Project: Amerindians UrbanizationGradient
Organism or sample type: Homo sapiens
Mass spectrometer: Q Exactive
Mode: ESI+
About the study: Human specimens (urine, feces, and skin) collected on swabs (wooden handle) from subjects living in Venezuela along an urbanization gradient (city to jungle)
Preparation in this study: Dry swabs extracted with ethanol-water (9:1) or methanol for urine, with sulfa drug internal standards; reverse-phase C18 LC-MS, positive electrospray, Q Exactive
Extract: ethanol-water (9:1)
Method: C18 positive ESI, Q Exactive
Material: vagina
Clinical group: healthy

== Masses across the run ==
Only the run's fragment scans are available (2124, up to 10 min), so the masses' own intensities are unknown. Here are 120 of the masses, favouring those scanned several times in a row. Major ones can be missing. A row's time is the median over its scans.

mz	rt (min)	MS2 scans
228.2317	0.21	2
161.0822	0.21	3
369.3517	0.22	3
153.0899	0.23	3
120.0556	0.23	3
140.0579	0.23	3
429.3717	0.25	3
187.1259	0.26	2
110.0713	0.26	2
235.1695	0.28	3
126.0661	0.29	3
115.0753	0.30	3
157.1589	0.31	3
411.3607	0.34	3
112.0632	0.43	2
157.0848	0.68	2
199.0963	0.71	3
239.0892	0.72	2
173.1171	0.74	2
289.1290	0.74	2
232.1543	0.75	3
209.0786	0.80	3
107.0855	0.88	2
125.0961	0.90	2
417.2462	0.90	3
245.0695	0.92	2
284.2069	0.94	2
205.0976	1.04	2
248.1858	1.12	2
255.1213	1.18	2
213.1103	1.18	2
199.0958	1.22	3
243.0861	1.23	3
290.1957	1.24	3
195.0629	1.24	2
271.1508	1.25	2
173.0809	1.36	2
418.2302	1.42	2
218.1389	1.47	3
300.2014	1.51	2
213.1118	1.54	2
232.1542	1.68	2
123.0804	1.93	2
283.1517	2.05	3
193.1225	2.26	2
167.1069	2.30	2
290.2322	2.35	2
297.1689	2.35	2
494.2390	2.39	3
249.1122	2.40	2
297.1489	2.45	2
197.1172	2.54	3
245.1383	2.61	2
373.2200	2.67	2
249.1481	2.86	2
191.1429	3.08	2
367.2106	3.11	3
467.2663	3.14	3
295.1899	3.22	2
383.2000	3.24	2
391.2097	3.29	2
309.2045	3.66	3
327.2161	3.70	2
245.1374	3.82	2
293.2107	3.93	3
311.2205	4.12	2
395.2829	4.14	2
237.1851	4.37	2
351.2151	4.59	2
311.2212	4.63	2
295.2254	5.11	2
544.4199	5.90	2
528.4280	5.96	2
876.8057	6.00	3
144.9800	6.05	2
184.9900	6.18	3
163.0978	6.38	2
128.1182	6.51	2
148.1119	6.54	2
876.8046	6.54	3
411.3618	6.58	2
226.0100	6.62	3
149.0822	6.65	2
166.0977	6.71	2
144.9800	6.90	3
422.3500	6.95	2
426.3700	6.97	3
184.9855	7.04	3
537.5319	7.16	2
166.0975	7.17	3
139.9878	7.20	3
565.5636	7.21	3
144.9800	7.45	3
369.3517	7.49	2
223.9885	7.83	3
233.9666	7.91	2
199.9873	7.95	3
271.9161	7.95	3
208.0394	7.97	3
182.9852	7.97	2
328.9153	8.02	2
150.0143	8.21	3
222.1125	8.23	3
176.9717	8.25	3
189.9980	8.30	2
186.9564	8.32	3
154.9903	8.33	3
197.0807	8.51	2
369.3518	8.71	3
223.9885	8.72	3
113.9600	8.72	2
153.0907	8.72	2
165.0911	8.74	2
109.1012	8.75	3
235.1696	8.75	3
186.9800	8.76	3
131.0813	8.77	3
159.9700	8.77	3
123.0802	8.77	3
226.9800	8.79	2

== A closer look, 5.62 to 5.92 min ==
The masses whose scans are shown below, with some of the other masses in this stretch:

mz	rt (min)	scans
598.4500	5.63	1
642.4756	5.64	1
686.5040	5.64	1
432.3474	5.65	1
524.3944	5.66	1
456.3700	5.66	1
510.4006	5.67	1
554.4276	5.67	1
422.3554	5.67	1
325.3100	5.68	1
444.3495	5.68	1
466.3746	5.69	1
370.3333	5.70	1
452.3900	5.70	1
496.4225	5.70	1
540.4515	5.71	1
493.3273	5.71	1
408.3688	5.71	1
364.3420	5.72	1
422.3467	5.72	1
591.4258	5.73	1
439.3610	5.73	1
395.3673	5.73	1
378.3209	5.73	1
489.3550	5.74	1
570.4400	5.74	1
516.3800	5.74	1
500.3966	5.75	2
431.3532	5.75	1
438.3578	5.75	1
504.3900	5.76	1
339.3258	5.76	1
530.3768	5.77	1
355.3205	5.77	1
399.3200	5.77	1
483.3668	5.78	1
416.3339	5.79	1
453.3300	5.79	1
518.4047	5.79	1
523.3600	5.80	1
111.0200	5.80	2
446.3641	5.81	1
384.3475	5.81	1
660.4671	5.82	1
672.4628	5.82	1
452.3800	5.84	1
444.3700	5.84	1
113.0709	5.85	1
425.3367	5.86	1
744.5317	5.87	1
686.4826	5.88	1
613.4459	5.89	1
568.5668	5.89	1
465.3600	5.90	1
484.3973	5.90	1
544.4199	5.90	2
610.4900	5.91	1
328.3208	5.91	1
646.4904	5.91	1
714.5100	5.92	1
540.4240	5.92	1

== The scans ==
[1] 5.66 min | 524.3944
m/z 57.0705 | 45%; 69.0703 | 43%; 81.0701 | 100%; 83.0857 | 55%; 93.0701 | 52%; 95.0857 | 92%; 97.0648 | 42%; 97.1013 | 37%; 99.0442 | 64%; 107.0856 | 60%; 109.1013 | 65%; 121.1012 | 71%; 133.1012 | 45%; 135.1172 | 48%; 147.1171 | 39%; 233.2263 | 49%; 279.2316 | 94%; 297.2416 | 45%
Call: Best ion formula, uncertain: C30H54NO6+. Another ion of the same compound would help confirm this. Confidence 0.51.
Assigned peaks: 57.0705 = C4H9+ | 69.0703 = C5H9+ | 81.0701 = C6H9+ | 83.0857 = C6H11+ | 93.0701 = C7H9+ | 95.0857 = C7H11+ | 97.0648 = C6H9O+ | 97.1013 = C7H13+ | 99.0442 = C5H7O2+ | 107.0856 = C8H11+ | 109.1013 = C8H13+ | 135.1172 = C10H15+ | 147.1171 = C11H15+ | 233.2263 = C17H29+ | 279.2316 = C18H31O2+ | 297.2416 = C18H33O3+

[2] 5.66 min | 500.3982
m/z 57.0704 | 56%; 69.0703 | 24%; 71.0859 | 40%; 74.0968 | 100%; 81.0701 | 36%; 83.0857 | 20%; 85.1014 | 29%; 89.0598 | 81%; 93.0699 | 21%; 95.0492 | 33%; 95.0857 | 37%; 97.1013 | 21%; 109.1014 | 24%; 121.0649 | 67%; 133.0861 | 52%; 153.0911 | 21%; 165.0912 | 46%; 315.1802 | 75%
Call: By mass alone: 109.1014 C8H13+, 97.1013 C7H13+, 95.0857 C7H11+, 93.0699 C7H9+, 89.0598 C4H9O2+, 85.1014 C6H13+, 83.0857 C6H11+, 81.0701 C6H9+, 74.0968 C4H12N+, 71.0859 C5H11+, 69.0703 C5H9+, 57.0704 C4H9+.

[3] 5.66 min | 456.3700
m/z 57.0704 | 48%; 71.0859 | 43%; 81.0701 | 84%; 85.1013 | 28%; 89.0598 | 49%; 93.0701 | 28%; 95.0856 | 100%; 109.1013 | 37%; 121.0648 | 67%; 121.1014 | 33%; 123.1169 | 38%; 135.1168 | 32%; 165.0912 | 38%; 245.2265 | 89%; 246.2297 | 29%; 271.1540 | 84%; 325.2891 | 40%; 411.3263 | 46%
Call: Ion C26H50NO5+, likely [M+NH4]+ of C26H46O5; structure open. A better scan would help confirm this. Confidence 0.86.
Assigned peaks: 57.0704 = C4H9+ | 71.0859 = C5H11+ | 81.0701 = C6H9+ | 85.1013 = C6H13+ | 93.0701 = C7H9+ | 95.0856 = C7H11+ | 109.1013 = C8H13+ | 121.0648 = C8H9O+ | 123.1169 = C9H15+ | 135.1168 = C10H15+ | 165.0912 = C10H13O2+ | 245.2265 = C18H29+ | 271.1540 = C14H23O5+ loss of C12H27N | 325.2891 = C24H37+

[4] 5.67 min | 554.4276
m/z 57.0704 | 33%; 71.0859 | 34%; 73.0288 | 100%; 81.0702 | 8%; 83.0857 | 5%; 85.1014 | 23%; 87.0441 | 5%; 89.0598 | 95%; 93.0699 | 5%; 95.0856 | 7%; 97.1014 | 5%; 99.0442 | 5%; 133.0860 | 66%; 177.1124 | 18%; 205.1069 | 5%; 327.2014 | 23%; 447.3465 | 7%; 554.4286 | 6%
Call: Ion C28H60NO9+, likely [M+NH4]+ of C28H56O9; structure open. A better scan would help confirm this. Confidence 0.85.
Assigned peaks: 57.0704 = C4H9+ | 71.0859 = C5H11+ | 73.0288 = C3H5O2+ | 81.0702 = C6H9+ | 83.0857 = C6H11+ | 85.1014 = C6H13+ | 87.0441 = C4H7O2+ | 89.0598 = C4H9O2+ | 93.0699 = C7H9+ | 95.0856 = C7H11+ | 97.1014 = C7H13+ | 99.0442 = C5H7O2+ | 177.1124 = C8H17O4+ | 205.1069 = C9H17O5+ | 327.2014 = C14H31O8+ | 554.4286 = C28H60NO9+ precursor
Possible structures for C28H56O9 [M+NH4]+ (probability): CCCCCCCCCCCCCC(=O)OCCOCCOCCOCCOCCOCCOCCO (21%) | none of these (79%)

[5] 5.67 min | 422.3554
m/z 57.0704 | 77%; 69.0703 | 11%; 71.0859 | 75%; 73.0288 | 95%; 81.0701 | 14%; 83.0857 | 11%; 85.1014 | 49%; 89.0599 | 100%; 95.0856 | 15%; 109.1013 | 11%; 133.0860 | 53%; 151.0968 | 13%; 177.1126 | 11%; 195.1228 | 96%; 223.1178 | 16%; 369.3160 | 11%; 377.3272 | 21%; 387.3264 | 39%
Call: Best ion formula, uncertain: C23H49O6+. What was isolated is the M+1 isotope of that ion. Confidence 0.56.

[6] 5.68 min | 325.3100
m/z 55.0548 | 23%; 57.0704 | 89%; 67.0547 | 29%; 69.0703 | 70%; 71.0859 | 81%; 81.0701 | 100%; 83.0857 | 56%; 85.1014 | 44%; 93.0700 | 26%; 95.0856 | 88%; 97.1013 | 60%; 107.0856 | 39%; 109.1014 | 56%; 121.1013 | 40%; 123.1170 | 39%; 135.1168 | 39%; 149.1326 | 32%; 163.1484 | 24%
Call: Probably FA 21:1, C21H40O2, as [M+H]+. Confidence 0.81.
Assigned peaks: 55.0548 = C4H7+ | 57.0704 = C4H9+ | 67.0547 = C5H7+ | 69.0703 = C5H9+ | 71.0859 = C5H11+ | 81.0701 = C6H9+ | 83.0857 = C6H11+ | 85.1014 = C6H13+ | 93.0700 = C7H9+ | 95.0856 = C7H11+ | 97.1013 = C7H13+ | 107.0856 = C8H11+ | 109.1014 = C8H13+ | 123.1170 = C9H15+ | 135.1168 = C10H15+ | 149.1326 = C11H17+ | 163.1484 = C12H19+

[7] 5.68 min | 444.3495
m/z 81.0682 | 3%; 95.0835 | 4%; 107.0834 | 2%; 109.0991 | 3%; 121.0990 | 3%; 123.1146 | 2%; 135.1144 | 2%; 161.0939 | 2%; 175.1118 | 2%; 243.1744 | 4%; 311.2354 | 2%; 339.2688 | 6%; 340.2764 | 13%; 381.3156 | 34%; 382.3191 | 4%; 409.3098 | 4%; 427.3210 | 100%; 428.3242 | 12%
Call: Ranked ion formulas (unconfirmed): C28H46NO3+, score 0.27.

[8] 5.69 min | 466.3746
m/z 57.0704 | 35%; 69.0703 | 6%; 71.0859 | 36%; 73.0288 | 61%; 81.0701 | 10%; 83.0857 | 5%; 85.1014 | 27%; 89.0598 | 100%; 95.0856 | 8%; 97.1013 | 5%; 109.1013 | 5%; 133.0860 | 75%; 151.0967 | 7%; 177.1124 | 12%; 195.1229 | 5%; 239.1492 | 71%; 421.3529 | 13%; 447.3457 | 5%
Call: Ion C24H52NO7+, likely [M+NH4]+ of C24H48O7; structure open. Confidence 0.82. Likely class: Carboxylic acids and derivatives. A better scan would help confirm this.
Assigned peaks: 57.0704 = C4H9+ | 69.0703 = C5H9+ | 71.0859 = C5H11+ | 73.0288 = C3H5O2+ | 81.0701 = C6H9+ | 83.0857 = C6H11+ | 85.1014 = C6H13+ | 95.0856 = C7H11+ | 97.1013 = C7H13+ | 109.1013 = C8H13+ | 151.0967 = C6H15O4+ | 195.1229 = C8H19O5+ | 239.1492 = C10H23O6+ | 421.3529 = C23H49O6+ loss of CH3NO
Possible structures for C24H48O7 [M+NH4]+ (probability): CCCCCCCCCCCCCC(=O)OCCOCCOCCOCCOCCO (6%) | CCCCCCCCCCCCCOCCOCCOCCOCCOCCOC=O (in silico) (5%) | CCCCCCCCCCCCOCCOCCOCCOCCOCCOC(C)=O (3%) | none of these (86%)

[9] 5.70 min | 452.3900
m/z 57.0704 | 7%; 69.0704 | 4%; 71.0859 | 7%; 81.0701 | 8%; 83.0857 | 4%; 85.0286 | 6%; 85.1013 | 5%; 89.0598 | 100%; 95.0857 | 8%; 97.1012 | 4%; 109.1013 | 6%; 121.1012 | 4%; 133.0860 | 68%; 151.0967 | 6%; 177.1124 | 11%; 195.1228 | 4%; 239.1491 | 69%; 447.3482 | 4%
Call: By mass alone: 109.1013 C8H13+, 95.0857 C7H11+, 89.0598 C4H9O2+, 85.0286 C4H5O2+, 81.0701 C6H9+, 71.0859 C5H11+, 57.0704 C4H9+.

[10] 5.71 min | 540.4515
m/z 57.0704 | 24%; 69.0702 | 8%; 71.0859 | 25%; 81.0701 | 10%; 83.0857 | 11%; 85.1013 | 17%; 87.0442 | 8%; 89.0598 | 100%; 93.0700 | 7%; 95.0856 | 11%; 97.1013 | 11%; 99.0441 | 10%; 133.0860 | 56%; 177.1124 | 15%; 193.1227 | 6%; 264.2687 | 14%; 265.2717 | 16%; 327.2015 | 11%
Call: By mass alone: 97.1013 C7H13+, 95.0856 C7H11+, 93.0700 C7H9+, 89.0598 C4H9O2+, 87.0442 C4H7O2+, 85.1013 C6H13+, 83.0857 C6H11+, 81.0701 C6H9+, 71.0859 C5H11+, 69.0702 C5H9+, 57.0704 C4H9+.

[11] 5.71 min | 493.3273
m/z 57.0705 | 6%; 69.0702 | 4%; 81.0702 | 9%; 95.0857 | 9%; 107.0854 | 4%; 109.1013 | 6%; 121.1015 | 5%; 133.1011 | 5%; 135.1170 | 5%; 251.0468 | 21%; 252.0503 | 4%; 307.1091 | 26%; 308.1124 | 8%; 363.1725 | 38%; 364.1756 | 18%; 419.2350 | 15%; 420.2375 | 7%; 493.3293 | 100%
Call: Best ion formula, uncertain: C30H46NaO4+.

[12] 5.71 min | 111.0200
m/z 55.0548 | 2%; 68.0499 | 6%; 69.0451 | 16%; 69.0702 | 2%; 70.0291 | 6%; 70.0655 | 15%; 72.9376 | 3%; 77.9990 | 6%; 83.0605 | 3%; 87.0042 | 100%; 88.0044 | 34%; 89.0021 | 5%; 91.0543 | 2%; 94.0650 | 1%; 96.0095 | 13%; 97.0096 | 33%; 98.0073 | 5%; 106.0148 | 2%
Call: Unknown.

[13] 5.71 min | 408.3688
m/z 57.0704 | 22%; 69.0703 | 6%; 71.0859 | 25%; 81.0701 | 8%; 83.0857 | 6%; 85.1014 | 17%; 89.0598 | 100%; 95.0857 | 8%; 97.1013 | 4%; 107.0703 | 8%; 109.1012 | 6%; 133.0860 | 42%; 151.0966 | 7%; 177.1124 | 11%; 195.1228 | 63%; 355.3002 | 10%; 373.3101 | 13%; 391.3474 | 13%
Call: Tentatively 2-[2-[2-(2-tetradecoxyethoxy)ethoxy]ethoxy]ethanol, CCCCCCCCCCCCCCOCCOCCOCCOCCO or a related isomer (C22H46O5, [M+NH4]+). Confidence 0.67. Likely class: Organooxygen compounds.
Assigned peaks: 57.0704 = C4H9+ | 69.0703 = C5H9+ | 71.0859 = C5H11+ | 81.0701 = C6H9+ | 83.0857 = C6H11+ | 85.1014 = C6H13+ | 95.0857 = C7H11+ | 97.1013 = C7H13+ | 107.0703 = C4H11O3+ | 109.1012 = C8H13+ | 151.0966 = C6H15O4+ | 195.1228 = C8H19O5+

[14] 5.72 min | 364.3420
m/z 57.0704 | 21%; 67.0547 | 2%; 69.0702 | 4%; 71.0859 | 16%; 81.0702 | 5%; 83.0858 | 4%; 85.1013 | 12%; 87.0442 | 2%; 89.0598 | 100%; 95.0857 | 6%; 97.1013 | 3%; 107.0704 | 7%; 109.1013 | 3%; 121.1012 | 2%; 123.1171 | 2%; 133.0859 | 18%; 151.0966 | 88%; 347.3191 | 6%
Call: Tentatively 2-[2-(2-tetradecoxyethoxy)ethoxy]ethanol, CCCCCCCCCCCCCCOCCOCCOCCO or a related isomer (C20H42O4, [M+NH4]+). Confidence 0.59. Likely class: Organooxygen compounds.
Assigned peaks: 57.0704 = C4H9+ | 69.0702 = C5H9+ | 71.0859 = C5H11+ | 81.0702 = C6H9+ | 85.1013 = C6H13+ | 95.0857 = C7H11+ | 107.0704 = C4H11O3+ | 151.0966 = C6H15O4+

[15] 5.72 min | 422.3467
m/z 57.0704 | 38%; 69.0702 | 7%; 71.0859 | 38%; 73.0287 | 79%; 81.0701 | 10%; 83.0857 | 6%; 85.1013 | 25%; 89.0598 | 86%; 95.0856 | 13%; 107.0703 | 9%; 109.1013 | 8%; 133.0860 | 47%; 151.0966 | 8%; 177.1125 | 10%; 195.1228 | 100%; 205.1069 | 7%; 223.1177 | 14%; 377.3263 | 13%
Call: Ion C22H48NO6+, likely [M+NH4]+ of C22H44O6; structure open. Confidence 0.86. Likely class: Carboxylic acids and derivatives. A better scan would help confirm this.
Assigned peaks: 57.0704 = C4H9+ | 69.0702 = C5H9+ | 71.0859 = C5H11+ | 73.0287 = C3H5O2+ | 81.0701 = C6H9+ | 83.0857 = C6H11+ | 85.1013 = C6H13+ | 95.0856 = C7H11+ | 107.0703 = C4H11O3+ | 109.1013 = C8H13+ | 151.0966 = C6H15O4+ | 195.1228 = C8H19O5+ | 205.1069 = C9H17O5+ | 223.1177 = C9H19O6+ loss of C13H29N | 377.3263 = C21H45O5+ loss of CH3NO
Possible structures for C22H44O6 [M+NH4]+ (probability): CCCCCCCCCCCCCOCCOCCOCCOCCOC=O (in silico) (16%) | none of these (84%)

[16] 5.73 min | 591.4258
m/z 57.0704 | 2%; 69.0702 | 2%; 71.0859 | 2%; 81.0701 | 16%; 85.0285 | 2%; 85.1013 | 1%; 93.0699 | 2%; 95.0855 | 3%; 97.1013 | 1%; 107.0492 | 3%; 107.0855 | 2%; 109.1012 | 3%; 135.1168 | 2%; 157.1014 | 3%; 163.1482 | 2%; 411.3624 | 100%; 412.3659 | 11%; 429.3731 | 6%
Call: Tentatively CCC(CCC(C)C1CCC2C3C(=O)C=C4CC(OC5OC(CO)C(O)C(O)C5O)CCC4(C)C3CCC12C)C(C)C or a related isomer (C35H58O7, [M+H]+). Confidence 0.67. Likely class: Steroids and steroid derivatives.
Assigned peaks: 81.0701 = C6H9+ | 411.3624 = C29H47O+ loss of C6H12O6 | 429.3731 = C29H49O2+ loss of C6H10O5

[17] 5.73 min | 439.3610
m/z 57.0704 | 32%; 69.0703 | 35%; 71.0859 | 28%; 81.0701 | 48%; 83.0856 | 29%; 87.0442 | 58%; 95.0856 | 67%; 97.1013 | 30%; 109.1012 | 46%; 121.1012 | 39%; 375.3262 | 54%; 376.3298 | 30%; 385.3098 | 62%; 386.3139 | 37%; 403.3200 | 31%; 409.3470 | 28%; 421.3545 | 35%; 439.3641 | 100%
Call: Best ion formula, uncertain: C26H48NO4+. What was isolated is the M+1 isotope of that ion. Confidence 0.84.

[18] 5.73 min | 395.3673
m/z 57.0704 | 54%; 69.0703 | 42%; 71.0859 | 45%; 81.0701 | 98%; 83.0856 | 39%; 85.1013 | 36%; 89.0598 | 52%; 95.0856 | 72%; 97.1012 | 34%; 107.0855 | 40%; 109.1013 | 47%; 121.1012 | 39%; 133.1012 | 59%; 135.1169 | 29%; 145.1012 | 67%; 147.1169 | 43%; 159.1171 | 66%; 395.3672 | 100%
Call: Ion C29H47+, likely [M+H-2H2O]+ of C29H50O2; structure open. Confidence 0.85. Likely class: Steroids and steroid derivatives.
Assigned peaks: 57.0704 = C4H9+ | 69.0703 = C5H9+ | 71.0859 = C5H11+ | 81.0701 = C6H9+ | 83.0856 = C6H11+ | 85.1013 = C6H13+ | 95.0856 = C7H11+ | 97.1012 = C7H13+ | 107.0855 = C8H11+ | 109.1013 = C8H13+ | 135.1169 = C10H15+ | 145.1012 = C11H13+ | 147.1169 = C11H15+ | 159.1171 = C12H15+ | 395.3672 = C29H47+ precursor

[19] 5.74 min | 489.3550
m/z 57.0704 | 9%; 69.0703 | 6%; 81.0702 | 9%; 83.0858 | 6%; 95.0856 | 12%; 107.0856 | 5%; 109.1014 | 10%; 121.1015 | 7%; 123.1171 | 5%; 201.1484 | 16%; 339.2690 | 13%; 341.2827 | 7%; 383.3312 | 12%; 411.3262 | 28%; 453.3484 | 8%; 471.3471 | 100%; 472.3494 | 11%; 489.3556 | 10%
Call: Best ion formula, uncertain: C30H49O5+. Confidence 0.59.
Assigned peaks: 57.0704 = C4H9+ | 69.0703 = C5H9+ | 81.0702 = C6H9+ | 83.0858 = C6H11+ | 95.0856 = C7H11+ | 107.0856 = C8H11+ | 109.1014 = C8H13+ | 123.1171 = C9H15+ | 201.1484 = C11H21O3+ | 339.2690 = C24H35O+ loss of C6H14O4 | 341.2827 = C24H37O+ loss of C6H12O4 | 383.3312 = C27H43O+ loss of C3H6O4 | 411.3262 = C28H43O2+ loss of C2H6O3 | 471.3471 = C30H47O4+ loss of H2O | 489.3556 = C30H49O5+ precursor

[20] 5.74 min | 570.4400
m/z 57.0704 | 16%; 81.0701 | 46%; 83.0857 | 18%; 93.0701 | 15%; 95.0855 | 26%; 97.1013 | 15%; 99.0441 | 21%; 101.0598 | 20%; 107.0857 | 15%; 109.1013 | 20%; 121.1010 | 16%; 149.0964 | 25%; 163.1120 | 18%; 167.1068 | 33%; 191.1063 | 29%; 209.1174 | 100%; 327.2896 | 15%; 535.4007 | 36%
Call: By mass alone: 163.1120 C11H15O+, 149.0964 C10H13O+, 109.1013 C8H13+, 107.0857 C8H11+, 97.1013 C7H13+, 95.0855 C7H11+, 93.0701 C7H9+, 83.0857 C6H11+, 81.0701 C6H9+, 57.0704 C4H9+.

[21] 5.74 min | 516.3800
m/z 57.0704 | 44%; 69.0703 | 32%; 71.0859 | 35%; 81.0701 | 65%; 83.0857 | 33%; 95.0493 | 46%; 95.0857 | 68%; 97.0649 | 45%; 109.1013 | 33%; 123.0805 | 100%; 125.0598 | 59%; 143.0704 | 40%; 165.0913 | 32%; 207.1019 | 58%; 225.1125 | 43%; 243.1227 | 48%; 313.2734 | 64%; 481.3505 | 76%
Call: By mass alone: 109.1013 C8H13+, 95.0857 C7H11+, 95.0493 C6H7O+, 83.0857 C6H11+, 81.0701 C6H9+, 71.0859 C5H11+, 69.0703 C5H9+, 57.0704 C4H9+.

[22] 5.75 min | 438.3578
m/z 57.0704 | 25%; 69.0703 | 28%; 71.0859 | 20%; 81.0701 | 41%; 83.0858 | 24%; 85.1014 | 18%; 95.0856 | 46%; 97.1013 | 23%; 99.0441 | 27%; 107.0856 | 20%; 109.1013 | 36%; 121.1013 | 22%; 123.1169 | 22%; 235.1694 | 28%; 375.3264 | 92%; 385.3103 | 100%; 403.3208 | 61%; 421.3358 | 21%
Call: Ion C26H48NO4+, likely [M+NH4]+ of C26H44O4; structure open. A better scan would help confirm this. Confidence 0.91.
Assigned peaks: 57.0704 = C4H9+ | 69.0703 = C5H9+ | 71.0859 = C5H11+ | 81.0701 = C6H9+ | 83.0858 = C6H11+ | 85.1014 = C6H13+ | 95.0856 = C7H11+ | 97.1013 = C7H13+ | 99.0441 = C5H7O2+ | 107.0856 = C8H11+ | 109.1013 = C8H13+ | 123.1169 = C9H15+ | 235.1694 = C15H23O2+ | 375.3264 = C25H43O2+ loss of CH5NO2 | 385.3103 = C26H41O2+ loss of 2 H2O + NH3 | 403.3208 = C26H43O3+ loss of H2O + NH3

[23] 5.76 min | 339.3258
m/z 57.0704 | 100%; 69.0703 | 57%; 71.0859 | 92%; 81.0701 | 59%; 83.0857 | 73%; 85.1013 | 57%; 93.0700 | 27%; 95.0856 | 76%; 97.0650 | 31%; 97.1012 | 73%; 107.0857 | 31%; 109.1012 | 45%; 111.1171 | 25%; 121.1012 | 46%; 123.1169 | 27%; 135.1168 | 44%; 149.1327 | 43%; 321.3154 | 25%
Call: Ion C22H43O2+, likely [M+H-H2O]+ of C22H44O3; structure open. Confidence 0.83. Likely class: Fatty Acyls.
Assigned peaks: 57.0704 = C4H9+ | 69.0703 = C5H9+ | 71.0859 = C5H11+ | 81.0701 = C6H9+ | 83.0857 = C6H11+ | 85.1013 = C6H13+ | 93.0700 = C7H9+ | 95.0856 = C7H11+ | 97.0650 = C6H9O+ | 97.1012 = C7H13+ | 107.0857 = C8H11+ | 109.1012 = C8H13+ | 111.1171 = C8H15+ | 123.1169 = C9H15+ | 135.1168 = C10H15+ | 149.1327 = C11H17+ | 321.3154 = C22H41O+ loss of H2O

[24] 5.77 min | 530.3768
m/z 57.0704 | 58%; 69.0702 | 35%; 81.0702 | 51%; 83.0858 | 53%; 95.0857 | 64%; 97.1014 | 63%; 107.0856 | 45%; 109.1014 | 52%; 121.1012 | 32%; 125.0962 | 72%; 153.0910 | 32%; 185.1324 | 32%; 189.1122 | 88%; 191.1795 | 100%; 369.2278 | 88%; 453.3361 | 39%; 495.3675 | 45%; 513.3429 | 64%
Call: By mass alone: 109.1014 C8H13+, 107.0856 C8H11+, 97.1014 C7H13+, 95.0857 C7H11+, 83.0858 C6H11+, 81.0702 C6H9+, 69.0702 C5H9+, 57.0704 C4H9+.

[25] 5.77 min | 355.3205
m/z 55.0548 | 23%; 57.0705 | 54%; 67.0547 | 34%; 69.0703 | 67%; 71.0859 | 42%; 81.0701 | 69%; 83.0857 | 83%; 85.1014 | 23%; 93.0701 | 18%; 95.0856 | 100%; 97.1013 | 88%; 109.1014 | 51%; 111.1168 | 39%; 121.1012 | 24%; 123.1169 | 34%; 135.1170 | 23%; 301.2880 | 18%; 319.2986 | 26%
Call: Comes out with scan 13, and together they fit one molecule, C22H46O5, as [M+NH4]+ there and [M+H-2H2O]+ here. So this ion is probably C22H43O3+.
Assigned peaks: 55.0548 = C4H7+ | 57.0705 = C4H9+ | 67.0547 = C5H7+ | 69.0703 = C5H9+ | 71.0859 = C5H11+ | 81.0701 = C6H9+ | 83.0857 = C6H11+ | 85.1014 = C6H13+ | 93.0701 = C7H9+ | 95.0856 = C7H11+ | 97.1013 = C7H13+ | 109.1014 = C8H13+ | 111.1168 = C8H15+ | 123.1169 = C9H15+ | 135.1170 = C10H15+ | 319.2986 = C22H39O+ loss of 2 H2O

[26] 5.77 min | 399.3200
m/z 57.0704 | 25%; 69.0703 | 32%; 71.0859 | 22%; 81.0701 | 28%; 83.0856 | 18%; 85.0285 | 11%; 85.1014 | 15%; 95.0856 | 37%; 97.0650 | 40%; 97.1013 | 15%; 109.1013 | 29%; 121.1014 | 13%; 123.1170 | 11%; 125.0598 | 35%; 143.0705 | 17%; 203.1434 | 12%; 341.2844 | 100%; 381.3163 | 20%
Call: By mass alone: 143.0705 C7H11O3+, 123.1170 C9H15+, 109.1013 C8H13+, 97.1013 C7H13+, 97.0650 C6H9O+, 95.0856 C7H11+, 85.1014 C6H13+, 85.0285 C4H5O2+, 83.0856 C6H11+, 81.0701 C6H9+, 71.0859 C5H11+, 69.0703 C5H9+, 57.0704 C4H9+.

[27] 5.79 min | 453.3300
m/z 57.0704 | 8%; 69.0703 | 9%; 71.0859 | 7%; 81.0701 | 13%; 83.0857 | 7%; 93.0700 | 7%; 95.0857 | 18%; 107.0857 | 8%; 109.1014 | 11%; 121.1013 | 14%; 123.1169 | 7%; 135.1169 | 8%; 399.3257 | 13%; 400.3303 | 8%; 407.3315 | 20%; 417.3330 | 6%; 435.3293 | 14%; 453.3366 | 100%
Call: By mass alone: 135.1169 C10H15+, 123.1169 C9H15+, 109.1014 C8H13+, 107.0857 C8H11+, 95.0857 C7H11+, 93.0700 C7H9+, 83.0857 C6H11+, 81.0701 C6H9+, 71.0859 C5H11+, 69.0703 C5H9+, 57.0704 C4H9+.

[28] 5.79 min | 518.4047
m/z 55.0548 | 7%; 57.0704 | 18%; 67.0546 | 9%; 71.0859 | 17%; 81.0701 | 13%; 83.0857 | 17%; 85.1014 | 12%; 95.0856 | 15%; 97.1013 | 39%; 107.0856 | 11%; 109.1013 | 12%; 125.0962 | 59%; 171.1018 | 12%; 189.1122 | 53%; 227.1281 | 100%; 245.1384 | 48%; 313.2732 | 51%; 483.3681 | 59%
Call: Best ion formula, uncertain: C28H56NO7+.
Assigned peaks: 55.0548 = C4H7+ | 57.0704 = C4H9+ | 67.0546 = C5H7+ | 71.0859 = C5H11+ | 81.0701 = C6H9+ | 83.0857 = C6H11+ | 85.1014 = C6H13+ | 95.0856 = C7H11+ | 97.1013 = C7H13+ | 107.0856 = C8H11+ | 109.1013 = C8H13+ | 171.1018 = C9H15O3+ | 189.1122 = C9H17O4+ | 227.1281 = C12H19O4+ | 245.1384 = C12H21O5+ | 313.2732 = C19H37O3+ | 483.3681 = C28H51O6+ loss of H2O + NH3

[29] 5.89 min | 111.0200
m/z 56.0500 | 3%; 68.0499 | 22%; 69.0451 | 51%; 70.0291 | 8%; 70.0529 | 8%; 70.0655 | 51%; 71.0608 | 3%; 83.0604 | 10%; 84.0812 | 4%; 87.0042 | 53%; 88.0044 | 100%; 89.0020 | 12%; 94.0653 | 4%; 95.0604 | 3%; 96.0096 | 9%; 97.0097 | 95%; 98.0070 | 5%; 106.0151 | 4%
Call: No confident match or formula.

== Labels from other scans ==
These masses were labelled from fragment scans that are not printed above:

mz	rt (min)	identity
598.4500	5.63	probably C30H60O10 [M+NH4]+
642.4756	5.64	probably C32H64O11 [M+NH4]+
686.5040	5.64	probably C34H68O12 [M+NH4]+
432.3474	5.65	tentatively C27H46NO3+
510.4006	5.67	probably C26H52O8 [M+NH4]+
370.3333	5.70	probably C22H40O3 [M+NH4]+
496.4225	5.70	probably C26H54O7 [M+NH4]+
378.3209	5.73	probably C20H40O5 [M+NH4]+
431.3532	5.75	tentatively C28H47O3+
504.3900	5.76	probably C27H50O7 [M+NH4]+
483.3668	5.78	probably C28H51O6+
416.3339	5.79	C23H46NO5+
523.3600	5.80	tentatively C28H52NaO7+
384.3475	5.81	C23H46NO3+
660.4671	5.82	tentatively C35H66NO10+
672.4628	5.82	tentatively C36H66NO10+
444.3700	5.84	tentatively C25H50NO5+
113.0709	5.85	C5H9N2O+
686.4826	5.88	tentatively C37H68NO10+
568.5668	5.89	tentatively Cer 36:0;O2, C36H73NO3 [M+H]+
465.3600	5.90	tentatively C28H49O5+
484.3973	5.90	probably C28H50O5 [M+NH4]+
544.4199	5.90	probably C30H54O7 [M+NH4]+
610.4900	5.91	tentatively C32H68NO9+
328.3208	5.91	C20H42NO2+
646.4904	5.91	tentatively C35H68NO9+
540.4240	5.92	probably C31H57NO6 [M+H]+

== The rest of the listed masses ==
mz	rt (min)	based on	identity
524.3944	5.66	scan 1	tentatively C30H54NO6+
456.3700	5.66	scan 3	probably C26H46O5 [M+NH4]+
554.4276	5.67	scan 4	probably C28H56O9 [M+NH4]+
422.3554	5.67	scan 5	perhaps an isotope peak of C23H49O6+
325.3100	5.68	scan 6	likely FA 21:1, C21H40O2 [M+H]+
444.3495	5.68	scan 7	not assigned
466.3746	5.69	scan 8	probably C24H48O7 [M+NH4]+
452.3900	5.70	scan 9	not assigned
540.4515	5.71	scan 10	not assigned
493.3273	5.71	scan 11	tentatively C30H46NaO4+
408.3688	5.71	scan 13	tentatively 2-[2-[2-(2-tetradecoxyethoxy)ethoxy]ethoxy]ethanol or an isomer, C22H46O5 [M+NH4]+, usually a lab contaminant
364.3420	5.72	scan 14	tentatively 2-[2-(2-tetradecoxyethoxy)ethoxy]ethanol or an isomer, C20H42O4 [M+NH4]+, usually a lab contaminant
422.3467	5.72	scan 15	probably C22H44O6 [M+NH4]+
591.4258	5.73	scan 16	tentatively CCC(CCC(C)C1CCC2C3C(=O)C=C4CC(OC5OC(CO)C(O)C(O)C5O)CCC4(C)C3CCC12C)C(C)C or an isomer, C35H58O7 [M+H]+
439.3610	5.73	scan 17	perhaps an isotope peak of C26H48NO4+
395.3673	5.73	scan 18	probably C29H50O2 [M+H-2H2O]+
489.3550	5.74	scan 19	tentatively C30H49O5+
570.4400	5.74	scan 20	not assigned
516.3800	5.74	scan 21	not assigned
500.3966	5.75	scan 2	not assigned
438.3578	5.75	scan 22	probably C26H44O4 [M+NH4]+
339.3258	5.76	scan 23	probably C22H44O3 [M+H-H2O]+
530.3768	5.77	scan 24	not assigned
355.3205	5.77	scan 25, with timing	probably [M+H-2H2O]+ of the molecule that gives 408.3688 (C22H46O5), usually a lab contaminant
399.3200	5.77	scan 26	not assigned
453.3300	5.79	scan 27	not assigned
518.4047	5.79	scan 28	tentatively C28H56NO7+
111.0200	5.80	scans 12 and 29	not assigned
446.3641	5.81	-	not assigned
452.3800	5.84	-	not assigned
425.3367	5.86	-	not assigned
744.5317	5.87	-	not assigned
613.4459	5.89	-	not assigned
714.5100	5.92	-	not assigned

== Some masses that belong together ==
- At 5.71 min, 2 masses probably come from one molecule, tentatively 2-[2-[2-(2-tetradecoxyethoxy)ethoxy]ethoxy]ethanol or an isomer (C22H46O5), usually a lab contaminant: 408.3688 [M+NH4]+ and 355.3205 [M+H-2H2O]+.